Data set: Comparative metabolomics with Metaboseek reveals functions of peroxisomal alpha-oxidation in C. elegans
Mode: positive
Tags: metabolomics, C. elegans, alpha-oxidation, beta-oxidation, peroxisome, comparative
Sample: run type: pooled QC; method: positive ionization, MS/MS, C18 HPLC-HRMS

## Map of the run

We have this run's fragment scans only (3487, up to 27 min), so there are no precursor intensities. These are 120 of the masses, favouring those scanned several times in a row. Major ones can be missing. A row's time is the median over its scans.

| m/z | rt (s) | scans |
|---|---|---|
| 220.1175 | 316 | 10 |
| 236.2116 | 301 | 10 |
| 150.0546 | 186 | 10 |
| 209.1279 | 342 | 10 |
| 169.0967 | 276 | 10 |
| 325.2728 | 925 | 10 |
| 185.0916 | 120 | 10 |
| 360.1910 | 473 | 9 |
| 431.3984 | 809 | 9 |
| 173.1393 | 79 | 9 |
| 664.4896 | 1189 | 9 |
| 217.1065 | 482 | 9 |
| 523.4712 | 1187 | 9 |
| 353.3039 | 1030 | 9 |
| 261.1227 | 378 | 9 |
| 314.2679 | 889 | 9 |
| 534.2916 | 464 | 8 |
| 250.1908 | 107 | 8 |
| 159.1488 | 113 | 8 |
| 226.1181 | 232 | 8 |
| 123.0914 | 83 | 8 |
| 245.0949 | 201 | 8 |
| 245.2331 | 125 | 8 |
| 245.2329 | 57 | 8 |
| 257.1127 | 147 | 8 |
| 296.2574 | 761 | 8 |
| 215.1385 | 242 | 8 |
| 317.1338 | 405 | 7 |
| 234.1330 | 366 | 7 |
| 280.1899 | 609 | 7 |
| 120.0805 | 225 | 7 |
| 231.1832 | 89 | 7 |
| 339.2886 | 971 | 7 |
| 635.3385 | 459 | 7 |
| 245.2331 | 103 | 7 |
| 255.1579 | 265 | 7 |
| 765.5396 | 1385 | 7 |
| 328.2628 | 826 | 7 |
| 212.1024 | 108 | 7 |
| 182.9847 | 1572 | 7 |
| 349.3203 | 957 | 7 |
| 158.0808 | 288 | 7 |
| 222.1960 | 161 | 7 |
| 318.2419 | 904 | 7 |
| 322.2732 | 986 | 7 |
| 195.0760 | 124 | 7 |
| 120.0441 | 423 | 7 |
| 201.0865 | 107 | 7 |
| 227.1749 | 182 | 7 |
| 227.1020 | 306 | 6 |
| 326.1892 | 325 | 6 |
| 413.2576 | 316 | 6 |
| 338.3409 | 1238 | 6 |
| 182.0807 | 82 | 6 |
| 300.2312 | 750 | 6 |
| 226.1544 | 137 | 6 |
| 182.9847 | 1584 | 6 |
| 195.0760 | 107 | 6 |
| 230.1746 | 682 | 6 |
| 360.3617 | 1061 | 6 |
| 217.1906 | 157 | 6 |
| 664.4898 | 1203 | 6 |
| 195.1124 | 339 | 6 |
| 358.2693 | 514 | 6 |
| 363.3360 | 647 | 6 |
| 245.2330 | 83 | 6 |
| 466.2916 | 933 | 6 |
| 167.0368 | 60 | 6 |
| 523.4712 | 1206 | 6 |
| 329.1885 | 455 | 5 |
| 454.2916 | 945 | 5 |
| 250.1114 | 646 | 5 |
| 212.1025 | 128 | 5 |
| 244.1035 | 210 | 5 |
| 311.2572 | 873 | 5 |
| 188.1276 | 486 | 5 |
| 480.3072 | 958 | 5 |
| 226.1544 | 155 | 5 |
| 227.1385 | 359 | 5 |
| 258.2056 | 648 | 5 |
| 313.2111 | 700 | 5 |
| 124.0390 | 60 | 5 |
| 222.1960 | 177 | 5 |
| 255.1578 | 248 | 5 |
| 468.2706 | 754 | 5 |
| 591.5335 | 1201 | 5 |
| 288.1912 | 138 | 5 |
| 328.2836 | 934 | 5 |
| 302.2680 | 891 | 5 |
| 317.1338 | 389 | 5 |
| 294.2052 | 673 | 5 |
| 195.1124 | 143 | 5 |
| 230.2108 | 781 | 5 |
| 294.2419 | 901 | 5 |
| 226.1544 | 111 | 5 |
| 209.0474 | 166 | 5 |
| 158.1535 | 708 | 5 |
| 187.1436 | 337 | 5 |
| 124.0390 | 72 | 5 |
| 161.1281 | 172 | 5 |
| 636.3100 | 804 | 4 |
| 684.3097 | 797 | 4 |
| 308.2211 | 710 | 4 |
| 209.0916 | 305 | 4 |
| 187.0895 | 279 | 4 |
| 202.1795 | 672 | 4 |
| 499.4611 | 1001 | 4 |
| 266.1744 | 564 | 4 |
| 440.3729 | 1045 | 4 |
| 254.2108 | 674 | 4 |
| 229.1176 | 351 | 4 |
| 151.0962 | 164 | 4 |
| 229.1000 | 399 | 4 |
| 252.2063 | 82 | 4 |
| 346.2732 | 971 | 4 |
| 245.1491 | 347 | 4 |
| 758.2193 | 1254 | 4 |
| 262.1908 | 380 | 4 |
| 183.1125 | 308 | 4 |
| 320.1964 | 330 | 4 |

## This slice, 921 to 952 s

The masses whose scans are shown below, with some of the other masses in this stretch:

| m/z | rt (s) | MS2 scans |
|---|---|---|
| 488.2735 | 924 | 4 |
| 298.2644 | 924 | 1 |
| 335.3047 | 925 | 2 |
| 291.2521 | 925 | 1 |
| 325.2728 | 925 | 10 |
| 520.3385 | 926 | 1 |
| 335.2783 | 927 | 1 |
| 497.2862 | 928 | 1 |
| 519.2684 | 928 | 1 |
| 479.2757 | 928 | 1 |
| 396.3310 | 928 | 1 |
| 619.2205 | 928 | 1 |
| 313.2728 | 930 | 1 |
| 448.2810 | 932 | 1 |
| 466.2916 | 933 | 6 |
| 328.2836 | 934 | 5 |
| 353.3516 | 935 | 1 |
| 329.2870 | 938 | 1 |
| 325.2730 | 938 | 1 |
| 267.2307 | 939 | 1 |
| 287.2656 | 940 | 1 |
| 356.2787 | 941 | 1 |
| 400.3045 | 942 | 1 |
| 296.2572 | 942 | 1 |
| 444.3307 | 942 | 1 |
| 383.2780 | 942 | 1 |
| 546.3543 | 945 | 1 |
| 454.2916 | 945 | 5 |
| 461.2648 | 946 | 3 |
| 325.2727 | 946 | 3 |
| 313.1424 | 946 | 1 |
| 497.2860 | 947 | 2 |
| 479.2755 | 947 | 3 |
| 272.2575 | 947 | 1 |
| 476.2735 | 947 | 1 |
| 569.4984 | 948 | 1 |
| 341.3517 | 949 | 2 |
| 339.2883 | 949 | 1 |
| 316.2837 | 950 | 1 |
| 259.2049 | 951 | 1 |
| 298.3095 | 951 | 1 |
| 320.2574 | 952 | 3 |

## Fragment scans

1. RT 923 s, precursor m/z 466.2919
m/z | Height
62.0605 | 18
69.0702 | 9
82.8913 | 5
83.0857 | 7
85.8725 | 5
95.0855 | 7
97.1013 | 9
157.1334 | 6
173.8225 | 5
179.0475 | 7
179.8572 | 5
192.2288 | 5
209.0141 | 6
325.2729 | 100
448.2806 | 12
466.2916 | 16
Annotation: [M+H]+ of LPE 17:1, C22H44NO7P (rule-based lipid annotation). The chain is known only by its carbons and double bonds.
Fragment ions:
- 62.0605 = C2H8NO+
- 69.0702 = C5H9+
- 83.0857 = C6H11+
- 95.0855 = C7H11+
- 97.1013 = C7H13+
- 325.2729 = C20H37O3+ loss of C2H8NO4P
- 448.2806 = C22H43NO6P+ loss of H2O
- 466.2916 = C22H45NO7P+ (precursor)

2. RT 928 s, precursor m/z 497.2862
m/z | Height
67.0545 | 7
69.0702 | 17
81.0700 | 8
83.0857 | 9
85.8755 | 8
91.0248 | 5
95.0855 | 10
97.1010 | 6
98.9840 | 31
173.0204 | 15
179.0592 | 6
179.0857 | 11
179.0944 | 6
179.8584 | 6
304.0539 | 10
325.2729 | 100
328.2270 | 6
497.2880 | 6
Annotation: Likely the lipid LPG 17:1 (C23H45O9P, [M+H]+).
Fragment ions:
- 67.0545 = C5H7+
- 69.0702 = C5H9+
- 81.0700 = C6H9+
- 83.0857 = C6H11+
- 95.0855 = C7H11+
- 97.1010 = C7H13+
- 98.9840 = H4O4P+
- 173.0204 = C3H10O6P+
- 179.0857 = C14H11+
- 325.2729 = C20H37O3+ loss of C3H9O6P
- 497.2880 = C23H46O9P+ (precursor)

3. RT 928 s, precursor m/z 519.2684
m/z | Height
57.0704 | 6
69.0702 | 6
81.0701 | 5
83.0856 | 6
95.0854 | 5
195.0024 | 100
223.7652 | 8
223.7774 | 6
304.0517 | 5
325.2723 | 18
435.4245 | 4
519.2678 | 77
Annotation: Elutes with scan 2, and the two masses fit one molecule, C23H45O9P, as [M+H]+ there and [M+Na]+ here. Tentatively the lipid LPG 17:1 (C23H45O9P, [M+Na]+). Another ion of the same compound would help confirm this.
Fragment ions:
- 57.0704 = C4H9+
- 69.0702 = C5H9+
- 81.0701 = C6H9+
- 83.0856 = C6H11+
- 95.0854 = C7H11+
- 195.0024 = C3H9NaO6P+
- 325.2723 = C20H37O3+ loss of C3H8NaO6P
- 519.2678 = C23H45NaO9P+ (precursor)

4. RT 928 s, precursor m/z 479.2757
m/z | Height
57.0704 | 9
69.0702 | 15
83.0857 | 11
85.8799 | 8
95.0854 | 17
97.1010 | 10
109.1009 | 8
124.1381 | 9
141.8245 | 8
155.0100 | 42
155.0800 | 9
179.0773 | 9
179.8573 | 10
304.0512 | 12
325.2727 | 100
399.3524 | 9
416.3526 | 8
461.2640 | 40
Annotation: Best ion formula, uncertain: C23H44O8P+.
Fragment ions:
- 57.0704 = C4H9+
- 69.0702 = C5H9+
- 83.0857 = C6H11+
- 95.0854 = C7H11+
- 97.1010 = C7H13+
- 109.1009 = C8H13+
- 155.0100 = C3H8O5P+
- 325.2727 = C20H37O3+ loss of C3H7O5P
- 461.2640 = C23H42O7P+ loss of H2O

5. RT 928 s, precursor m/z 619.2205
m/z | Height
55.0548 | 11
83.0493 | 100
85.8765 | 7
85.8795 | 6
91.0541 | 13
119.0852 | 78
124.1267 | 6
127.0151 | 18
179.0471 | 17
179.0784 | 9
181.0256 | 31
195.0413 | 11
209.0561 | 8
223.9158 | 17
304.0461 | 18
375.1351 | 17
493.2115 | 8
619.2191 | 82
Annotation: Low-mass fragments fit 119.0852 C9H11+, 91.0541 C7H7+, 83.0493 C5H7O+. No formula scored well. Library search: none.

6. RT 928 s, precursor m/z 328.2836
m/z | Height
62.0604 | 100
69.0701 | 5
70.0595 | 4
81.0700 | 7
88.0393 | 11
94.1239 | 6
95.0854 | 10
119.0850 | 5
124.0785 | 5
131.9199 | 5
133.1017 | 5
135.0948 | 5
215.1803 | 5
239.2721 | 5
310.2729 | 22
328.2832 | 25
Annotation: Tentatively the lipid NAE 17:1;O (C19H37NO3, [M+H]+).
Fragment ions:
- 62.0604 = C2H8NO+
- 69.0701 = C5H9+
- 81.0700 = C6H9+
- 88.0393 = C3H6NO2+
- 95.0854 = C7H11+
- 119.0850 = C9H11+
- 133.1017 = C10H13+
- 239.2721 = C17H35+ loss of C2H3NO3
- 310.2729 = C19H36NO2+ loss of H2O
- 328.2832 = C19H38NO3+ (precursor)

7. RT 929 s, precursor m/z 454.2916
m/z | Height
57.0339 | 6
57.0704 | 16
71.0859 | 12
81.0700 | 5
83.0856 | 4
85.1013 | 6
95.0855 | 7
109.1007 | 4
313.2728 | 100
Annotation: [M+H]+ of LPE 16:0, C21H44NO7P (rule-based lipid annotation).
Fragment ions:
- 57.0339 = C3H5O+
- 57.0704 = C4H9+
- 71.0859 = C5H11+
- 81.0700 = C6H9+
- 83.0856 = C6H11+
- 85.1013 = C6H13+
- 95.0855 = C7H11+
- 109.1007 = C8H13+
- 313.2728 = C19H37O3+ loss of C2H8NO4P

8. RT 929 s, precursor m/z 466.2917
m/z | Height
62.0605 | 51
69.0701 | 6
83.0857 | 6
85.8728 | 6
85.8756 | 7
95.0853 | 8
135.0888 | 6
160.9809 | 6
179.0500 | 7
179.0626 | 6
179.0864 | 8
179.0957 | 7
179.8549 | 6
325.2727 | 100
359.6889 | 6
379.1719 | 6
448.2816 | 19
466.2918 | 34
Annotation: Fragments are those of a lysophosphatidylethanolamine. Mass fits LPE 17:1, C22H44NO7P, as [M+H]+.
Fragment ions:
- 62.0605 = C2H8NO+
- 69.0701 = C5H9+
- 83.0857 = C6H11+
- 95.0853 = C7H11+
- 325.2727 = C20H37O3+ loss of C2H8NO4P
- 448.2816 = C22H43NO6P+ loss of H2O
- 466.2918 = C22H45NO7P+ (precursor)

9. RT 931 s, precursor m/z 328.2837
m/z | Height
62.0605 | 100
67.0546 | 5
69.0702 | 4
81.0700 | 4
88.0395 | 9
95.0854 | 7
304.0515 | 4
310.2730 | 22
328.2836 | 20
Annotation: Tentatively the lipid NAE 17:1;O (C19H37NO3, [M+H]+).
Fragment ions:
- 62.0605 = C2H8NO+
- 67.0546 = C5H7+
- 69.0702 = C5H9+
- 81.0700 = C6H9+
- 88.0395 = C3H6NO2+
- 95.0854 = C7H11+
- 310.2730 = C19H36NO2+ loss of H2O
- 328.2836 = C19H38NO3+ (precursor)

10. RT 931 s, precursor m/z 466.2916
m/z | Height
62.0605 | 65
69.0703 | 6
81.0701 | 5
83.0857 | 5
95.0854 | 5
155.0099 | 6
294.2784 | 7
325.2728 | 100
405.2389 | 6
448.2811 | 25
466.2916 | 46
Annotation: LPE 17:1, C22H44NO7P, [M+H]+; lysophosphatidylethanolamine by its class-specific fragments. Double-bond position and branching are not determined.
Fragment ions:
- 62.0605 = C2H8NO+
- 69.0703 = C5H9+
- 81.0701 = C6H9+
- 83.0857 = C6H11+
- 95.0854 = C7H11+
- 155.0099 = C3H8O5P+
- 294.2784 = C19H36NO+ loss of C3H9O6P
- 325.2728 = C20H37O3+ loss of C2H8NO4P
- 405.2389 = C20H38O6P+ loss of C2H7NO
- 448.2811 = C22H43NO6P+ loss of H2O
- 466.2916 = C22H45NO7P+ (precursor)

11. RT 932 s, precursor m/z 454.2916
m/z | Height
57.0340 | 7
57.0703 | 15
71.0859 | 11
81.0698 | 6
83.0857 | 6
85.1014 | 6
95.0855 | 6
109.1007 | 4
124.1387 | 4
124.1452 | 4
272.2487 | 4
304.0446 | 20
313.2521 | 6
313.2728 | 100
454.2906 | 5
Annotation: Level 3: LPE 16:0 | C21H44NO7P | [M+H]+.
Fragment ions:
- 57.0340 = C3H5O+
- 57.0703 = C4H9+
- 71.0859 = C5H11+
- 81.0698 = C6H9+
- 83.0857 = C6H11+
- 85.1014 = C6H13+
- 95.0855 = C7H11+
- 109.1007 = C8H13+
- 313.2728 = C19H37O3+ loss of C2H8NO4P
- 454.2906 = C21H45NO7P+ (precursor)

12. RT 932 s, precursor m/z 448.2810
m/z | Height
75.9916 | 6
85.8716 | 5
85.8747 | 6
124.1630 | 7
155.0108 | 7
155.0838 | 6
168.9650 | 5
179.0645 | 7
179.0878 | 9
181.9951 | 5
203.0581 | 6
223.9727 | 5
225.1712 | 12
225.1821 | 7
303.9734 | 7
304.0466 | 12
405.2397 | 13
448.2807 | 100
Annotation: Composition C22H43NO6P+; not identified further. Another ion of the same compound would help confirm this.

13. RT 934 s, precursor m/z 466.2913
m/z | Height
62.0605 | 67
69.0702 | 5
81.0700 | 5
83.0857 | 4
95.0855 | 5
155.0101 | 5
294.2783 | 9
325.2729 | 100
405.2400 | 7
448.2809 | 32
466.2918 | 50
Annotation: LPE 17:1, C22H44NO7P, [M+H]+; lysophosphatidylethanolamine by its class-specific fragments.
Fragment ions:
- 62.0605 = C2H8NO+
- 69.0702 = C5H9+
- 81.0700 = C6H9+
- 83.0857 = C6H11+
- 95.0855 = C7H11+
- 155.0101 = C3H8O5P+
- 294.2783 = C19H36NO+ loss of C3H9O6P
- 325.2729 = C20H37O3+ loss of C2H8NO4P
- 405.2400 = C20H38O6P+ loss of C2H7NO
- 448.2809 = C22H43NO6P+ loss of H2O
- 466.2918 = C22H45NO7P+ (precursor)

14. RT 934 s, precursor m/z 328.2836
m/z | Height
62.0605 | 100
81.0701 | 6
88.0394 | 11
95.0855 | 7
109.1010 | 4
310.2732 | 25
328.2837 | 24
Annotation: Tentatively the lipid NAE 17:1;O (C19H37NO3, [M+H]+).
Fragment ions:
- 62.0605 = C2H8NO+
- 81.0701 = C6H9+
- 88.0394 = C3H6NO2+
- 95.0855 = C7H11+
- 109.1010 = C8H13+
- 310.2732 = C19H36NO2+ loss of H2O
- 328.2837 = C19H38NO3+ (precursor)

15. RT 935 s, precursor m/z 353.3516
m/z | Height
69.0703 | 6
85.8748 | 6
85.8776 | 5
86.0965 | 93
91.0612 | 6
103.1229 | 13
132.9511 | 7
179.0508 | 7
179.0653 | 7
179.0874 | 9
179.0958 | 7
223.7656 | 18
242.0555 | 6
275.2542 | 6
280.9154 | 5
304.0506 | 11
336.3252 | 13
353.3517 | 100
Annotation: Likely formula C22H44N2O ([M+H]+, ion C22H45N2O+).
Fragment ions:
- 69.0703 = C5H9+
- 86.0965 = C5H12N+
- 103.1229 = C5H15N2+
- 336.3252 = C22H42NO+ loss of NH3
- 353.3517 = C22H45N2O+ (precursor)

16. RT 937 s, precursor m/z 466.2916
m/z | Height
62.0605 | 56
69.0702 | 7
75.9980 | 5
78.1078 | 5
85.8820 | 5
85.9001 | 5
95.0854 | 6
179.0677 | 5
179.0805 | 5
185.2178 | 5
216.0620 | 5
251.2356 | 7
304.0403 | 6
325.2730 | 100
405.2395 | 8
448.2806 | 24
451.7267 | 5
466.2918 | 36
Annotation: LPE 17:1, C22H44NO7P, [M+H]+; lysophosphatidylethanolamine by its class-specific fragments.
Fragment ions:
- 62.0605 = C2H8NO+
- 69.0702 = C5H9+
- 95.0854 = C7H11+
- 216.0620 = C5H15NO6P+
- 251.2356 = C17H31O+
- 325.2730 = C20H37O3+ loss of C2H8NO4P
- 405.2395 = C20H38O6P+ loss of C2H7NO
- 448.2806 = C22H43NO6P+ loss of H2O
- 466.2918 = C22H45NO7P+ (precursor)

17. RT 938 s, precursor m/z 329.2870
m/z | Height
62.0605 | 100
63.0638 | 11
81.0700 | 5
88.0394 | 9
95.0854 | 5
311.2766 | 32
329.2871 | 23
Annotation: Tentatively the lipid NAE 17:1;O (C19H37NO3, [M+H]+). What was isolated is the M+1 isotope of that ion.

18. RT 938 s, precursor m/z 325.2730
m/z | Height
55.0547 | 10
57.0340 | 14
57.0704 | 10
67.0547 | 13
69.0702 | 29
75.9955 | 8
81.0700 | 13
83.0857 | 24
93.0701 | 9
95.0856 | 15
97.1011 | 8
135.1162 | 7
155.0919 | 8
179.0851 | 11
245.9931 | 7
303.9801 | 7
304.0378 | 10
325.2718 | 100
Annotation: Composition C20H37O3+; not identified further. Possibly formed in the source.
Fragment ions:
- 55.0547 = C4H7+
- 57.0340 = C3H5O+
- 57.0704 = C4H9+
- 67.0547 = C5H7+
- 69.0702 = C5H9+
- 81.0700 = C6H9+
- 83.0857 = C6H11+
- 93.0701 = C7H9+
- 95.0856 = C7H11+
- 97.1011 = C7H13+
- 135.1162 = C10H15+ loss of C10H22O3
- 325.2718 = C20H37O3+ (precursor)

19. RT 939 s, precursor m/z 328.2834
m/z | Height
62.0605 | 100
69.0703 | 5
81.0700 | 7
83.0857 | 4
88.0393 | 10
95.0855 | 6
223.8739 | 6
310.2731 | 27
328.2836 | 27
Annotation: Tentatively the lipid NAE 17:1;O (C19H37NO3, [M+H]+).
Fragment ions:
- 62.0605 = C2H8NO+
- 69.0703 = C5H9+
- 81.0700 = C6H9+
- 83.0857 = C6H11+
- 88.0393 = C3H6NO2+
- 95.0855 = C7H11+
- 310.2731 = C19H36NO2+ loss of H2O
- 328.2836 = C19H38NO3+ (precursor)

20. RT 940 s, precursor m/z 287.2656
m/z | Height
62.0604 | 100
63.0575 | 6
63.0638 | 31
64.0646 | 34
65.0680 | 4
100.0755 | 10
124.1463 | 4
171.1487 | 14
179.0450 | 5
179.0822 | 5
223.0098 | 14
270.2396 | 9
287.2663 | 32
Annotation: No formula scored well. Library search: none.

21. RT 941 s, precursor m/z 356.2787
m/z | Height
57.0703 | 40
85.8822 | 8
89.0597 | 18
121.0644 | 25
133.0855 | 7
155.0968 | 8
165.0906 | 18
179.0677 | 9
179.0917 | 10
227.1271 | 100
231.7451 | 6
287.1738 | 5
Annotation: Likely CC(C)(C)CC(C)(C)c1ccc(OCCOCCOCCO)cc1 (C20H34O4, [M+NH4]+). Likely class: Benzene and substituted derivatives.
Fragment ions:
- 57.0703 = C4H9+ (*C(C)(C)C)
- 121.0644 = C8H9O+
- 165.0906 = C10H13O2+
- 227.1271 = C12H19O4+ (*c1ccc(OCCOCCOCCO)cc1)
Chance of each structure for C20H34O4 [M+NH4]+:
- CC(C)(C)CC(C)(C)c1ccc(OCCOCCOCCO)cc1, p=71%
- something else, p=29%

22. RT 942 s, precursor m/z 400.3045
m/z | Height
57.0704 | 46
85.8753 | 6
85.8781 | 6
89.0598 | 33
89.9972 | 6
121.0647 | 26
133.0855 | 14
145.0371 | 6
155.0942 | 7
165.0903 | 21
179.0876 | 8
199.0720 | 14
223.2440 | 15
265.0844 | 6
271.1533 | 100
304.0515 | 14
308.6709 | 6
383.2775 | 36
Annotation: Likely Triton X-45(n=4), CC(C)(C)CC(C)(C)c1ccc(OCCOCCOCCOCCO)cc1 (C22H38O5, [M+NH4]+). Likely class: Benzene and substituted derivatives.
Fragment ions:
- 57.0704 = C4H9+ (*C(C)(C)C)
- 121.0647 = C8H9O+
- 165.0903 = C10H13O2+
- 271.1533 = C14H23O5+ (*c1ccc(OCCOCCOCCOCCO)cc1)
- 383.2775 = C22H39O5+ loss of NH3
Chance of each structure for C22H38O5 [M+NH4]+:
- Triton X-45(n=4), CC(C)(C)CC(C)(C)c1ccc(OCCOCCOCCOCCO)cc1, p=76%
- something else, p=24%

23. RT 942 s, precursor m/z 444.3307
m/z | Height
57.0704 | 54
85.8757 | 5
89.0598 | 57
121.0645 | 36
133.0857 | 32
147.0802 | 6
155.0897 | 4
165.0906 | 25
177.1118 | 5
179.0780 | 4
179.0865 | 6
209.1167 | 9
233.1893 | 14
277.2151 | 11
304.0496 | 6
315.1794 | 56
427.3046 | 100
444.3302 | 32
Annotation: Likely CC(C)(C)CC(C)(C)c1ccc(OCCOCCOCCOCCOCCO)cc1 (C24H42O6, [M+NH4]+). Likely class: Benzene and substituted derivatives.
Fragment ions:
- 57.0704 = C4H9+ (*C(C)(C)C)
- 121.0645 = C8H9O+
- 147.0802 = C10H11O+
- 165.0906 = C10H13O2+
- 209.1167 = C12H17O3+
- 233.1893 = C16H25O+ (*CCOc1ccc(C(C)(C)CC(C)(C)C)cc1)
- 315.1794 = C16H27O6+ (*c1ccc(OCCOCCOCCOCCOCCO)cc1)
- 427.3046 = C24H43O6+ loss of NH3
- 444.3302 = C24H46NO6+ (precursor)
Chance of each structure for C24H42O6 [M+NH4]+:
- CC(C)(C)CC(C)(C)c1ccc(OCCOCCOCCOCCOCCO)cc1, p=75%
- something else, p=25%

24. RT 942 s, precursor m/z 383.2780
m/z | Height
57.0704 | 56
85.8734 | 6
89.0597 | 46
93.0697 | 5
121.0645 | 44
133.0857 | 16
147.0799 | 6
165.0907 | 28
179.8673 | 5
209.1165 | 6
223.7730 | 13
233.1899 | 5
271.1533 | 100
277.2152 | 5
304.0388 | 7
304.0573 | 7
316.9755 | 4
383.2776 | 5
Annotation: Appears at about the same time as scan 22, and the two masses fit one molecule, C22H38O5, as [M+NH4]+ there and [M+H]+ here. Likely Triton X-45(n=4), CC(C)(C)CC(C)(C)c1ccc(OCCOCCOCCOCCO)cc1 (C22H38O5, [M+H]+). Likely class: Benzene and substituted derivatives.
Fragment ions:
- 57.0704 = C4H9+ (*C(C)(C)C)
- 93.0697 = C7H9+
- 121.0645 = C8H9O+
- 147.0799 = C10H11O+
- 165.0907 = C10H13O2+
- 209.1165 = C12H17O3+ loss of C10H22O2
- 233.1899 = C16H25O+ (*CCOc1ccc(C(C)(C)CC(C)(C)C)cc1)
- 271.1533 = C14H23O5+ (*c1ccc(OCCOCCOCCOCCO)cc1)
- 277.2152 = C18H29O2+ (*CCOCCOc1ccc(C(C)(C)CC(C)(C)C)cc1)
- 383.2776 = C22H39O5+ (precursor)
Chance of each structure for C22H38O5 [M+H]+:
- Triton X-45(n=4), CC(C)(C)CC(C)(C)c1ccc(OCCOCCOCCOCCO)cc1, p=75%
- something else, p=25%

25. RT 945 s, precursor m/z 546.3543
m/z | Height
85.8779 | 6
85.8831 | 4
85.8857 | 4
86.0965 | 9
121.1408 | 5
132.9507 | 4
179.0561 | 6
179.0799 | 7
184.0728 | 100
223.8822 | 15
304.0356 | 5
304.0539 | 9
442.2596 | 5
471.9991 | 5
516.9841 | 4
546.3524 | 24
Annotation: Likely formula C28H52NO7P ([M+H]+, ion C28H53NO7P+). Likely class: Glycerophospholipids.
Fragment ions:
- 86.0965 = C5H12N+
- 184.0728 = C5H15NO4P+
- 546.3524 = C28H53NO7P+ (precursor)

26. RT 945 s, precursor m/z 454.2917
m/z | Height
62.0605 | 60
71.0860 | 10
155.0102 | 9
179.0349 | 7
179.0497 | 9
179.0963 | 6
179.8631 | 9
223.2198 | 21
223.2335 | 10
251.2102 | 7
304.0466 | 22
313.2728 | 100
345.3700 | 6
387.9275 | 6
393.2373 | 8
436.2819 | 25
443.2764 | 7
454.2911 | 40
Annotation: Level 3: LPE 16:0 | C21H44NO7P | [M+H]+.
Fragment ions:
- 62.0605 = C2H8NO+
- 71.0860 = C5H11+
- 155.0102 = C3H8O5P+
- 313.2728 = C19H37O3+ loss of C2H8NO4P
- 436.2819 = C21H43NO6P+ loss of H2O
- 454.2911 = C21H45NO7P+ (precursor)

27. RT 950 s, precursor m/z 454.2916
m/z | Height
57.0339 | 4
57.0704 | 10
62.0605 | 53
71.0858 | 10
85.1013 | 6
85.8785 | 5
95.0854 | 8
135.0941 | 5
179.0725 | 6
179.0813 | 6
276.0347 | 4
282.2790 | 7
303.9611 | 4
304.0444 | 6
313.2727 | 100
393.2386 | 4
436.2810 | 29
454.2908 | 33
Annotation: Fragments are those of a lysophosphatidylethanolamine. Mass fits LPE 16:0, C21H44NO7P, as [M+H]+.
Fragment ions:
- 57.0339 = C3H5O+
- 57.0704 = C4H9+
- 62.0605 = C2H8NO+
- 71.0858 = C5H11+
- 85.1013 = C6H13+
- 95.0854 = C7H11+
- 282.2790 = C18H36NO+ loss of C3H9O6P
- 313.2727 = C19H37O3+ loss of C2H8NO4P
- 393.2386 = C19H38O6P+ loss of C2H7NO
- 436.2810 = C21H43NO6P+ loss of H2O
- 454.2908 = C21H45NO7P+ (precursor)

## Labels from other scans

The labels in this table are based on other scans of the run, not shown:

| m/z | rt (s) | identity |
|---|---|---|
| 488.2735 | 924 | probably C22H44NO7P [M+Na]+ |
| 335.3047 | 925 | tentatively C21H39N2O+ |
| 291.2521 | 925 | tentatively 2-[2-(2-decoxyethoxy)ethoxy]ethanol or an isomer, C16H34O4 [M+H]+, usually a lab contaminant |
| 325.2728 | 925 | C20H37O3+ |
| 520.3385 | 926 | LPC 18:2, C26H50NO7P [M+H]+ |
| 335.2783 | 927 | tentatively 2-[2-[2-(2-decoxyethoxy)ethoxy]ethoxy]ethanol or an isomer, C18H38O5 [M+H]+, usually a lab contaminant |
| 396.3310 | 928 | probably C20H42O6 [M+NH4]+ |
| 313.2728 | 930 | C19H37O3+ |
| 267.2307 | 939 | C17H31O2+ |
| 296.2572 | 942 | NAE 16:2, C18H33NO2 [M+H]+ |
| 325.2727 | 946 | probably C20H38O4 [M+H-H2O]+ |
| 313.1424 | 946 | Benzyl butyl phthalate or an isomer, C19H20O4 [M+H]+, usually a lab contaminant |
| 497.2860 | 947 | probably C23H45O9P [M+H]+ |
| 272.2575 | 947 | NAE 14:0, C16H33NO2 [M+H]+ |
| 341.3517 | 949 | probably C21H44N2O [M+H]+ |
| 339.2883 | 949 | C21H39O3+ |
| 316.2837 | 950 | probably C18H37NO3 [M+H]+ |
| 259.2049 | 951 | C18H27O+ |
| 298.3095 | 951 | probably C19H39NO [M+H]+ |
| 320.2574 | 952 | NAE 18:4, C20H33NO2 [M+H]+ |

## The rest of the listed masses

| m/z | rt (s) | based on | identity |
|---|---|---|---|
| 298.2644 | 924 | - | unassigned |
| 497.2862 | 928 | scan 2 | likely LPG 17:1, C23H45O9P [M+H]+ |
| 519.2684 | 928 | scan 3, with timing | probably [M+Na]+ of the molecule that gives 497.2862 (likely LPG 17:1) |
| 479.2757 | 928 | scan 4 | tentatively C23H44O8P+ |
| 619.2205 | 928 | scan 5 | unassigned |
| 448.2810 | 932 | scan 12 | probably C22H43NO6P+ |
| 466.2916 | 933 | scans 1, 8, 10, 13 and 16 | LPE 17:1, C22H44NO7P [M+H]+ |
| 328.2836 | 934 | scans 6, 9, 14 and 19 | tentatively NAE 17:1;O, C19H37NO3 [M+H]+ |
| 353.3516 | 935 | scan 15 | probably C22H44N2O [M+H]+ |
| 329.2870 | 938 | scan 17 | perhaps an isotope peak of C19H38NO3+ |
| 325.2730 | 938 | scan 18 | C20H37O3+ |
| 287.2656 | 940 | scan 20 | unassigned |
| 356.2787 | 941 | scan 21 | likely CC(C)(C)CC(C)(C)c1ccc(OCCOCCOCCO)cc1, C20H34O4 [M+NH4]+, usually a lab contaminant |
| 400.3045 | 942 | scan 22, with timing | probably [M+NH4]+ of the molecule that gives 383.2780 (likely Triton X-45(n=4)), usually a lab contaminant |
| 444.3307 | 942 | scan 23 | likely CC(C)(C)CC(C)(C)c1ccc(OCCOCCOCCOCCOCCO)cc1, C24H42O6 [M+NH4]+, usually a lab contaminant |
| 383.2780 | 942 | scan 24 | likely Triton X-45(n=4), C22H38O5 [M+H]+, usually a lab contaminant |
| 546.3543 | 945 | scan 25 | probably C28H52NO7P [M+H]+ |
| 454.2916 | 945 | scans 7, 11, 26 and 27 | LPE 16:0, C21H44NO7P [M+H]+ |
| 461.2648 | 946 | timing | probably [M+H-2H2O]+ of the molecule that gives 497.2860 (C23H45O9P) |
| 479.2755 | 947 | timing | probably [M+H-H2O]+ of the molecule that gives 497.2860 (C23H45O9P) |
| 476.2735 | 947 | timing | probably [M+Na]+ of the molecule that gives 454.2916 (LPE 16:0) |
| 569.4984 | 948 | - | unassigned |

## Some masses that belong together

- At 928 s, 2 masses probably come from one molecule, likely LPG 17:1 (C23H45O9P): 497.2862 [M+H]+ and 519.2684 [M+Na]+.
- At 942 s, 2 masses probably come from one molecule, likely Triton X-45(n=4) (C22H38O5), usually a lab contaminant: 383.2780 [M+H]+ and 400.3045 [M+NH4]+.
- At 945 s, 2 masses probably come from one molecule, LPE 16:0 (C21H44NO7P): 454.2916 [M+H]+ and 476.2735 [M+Na]+.
- At 947 s, 3 masses probably come from one molecule, C23H45O9P: 497.2860 [M+H]+, 479.2755 [M+H-H2O]+ and 461.2648 [M+H-2H2O]+.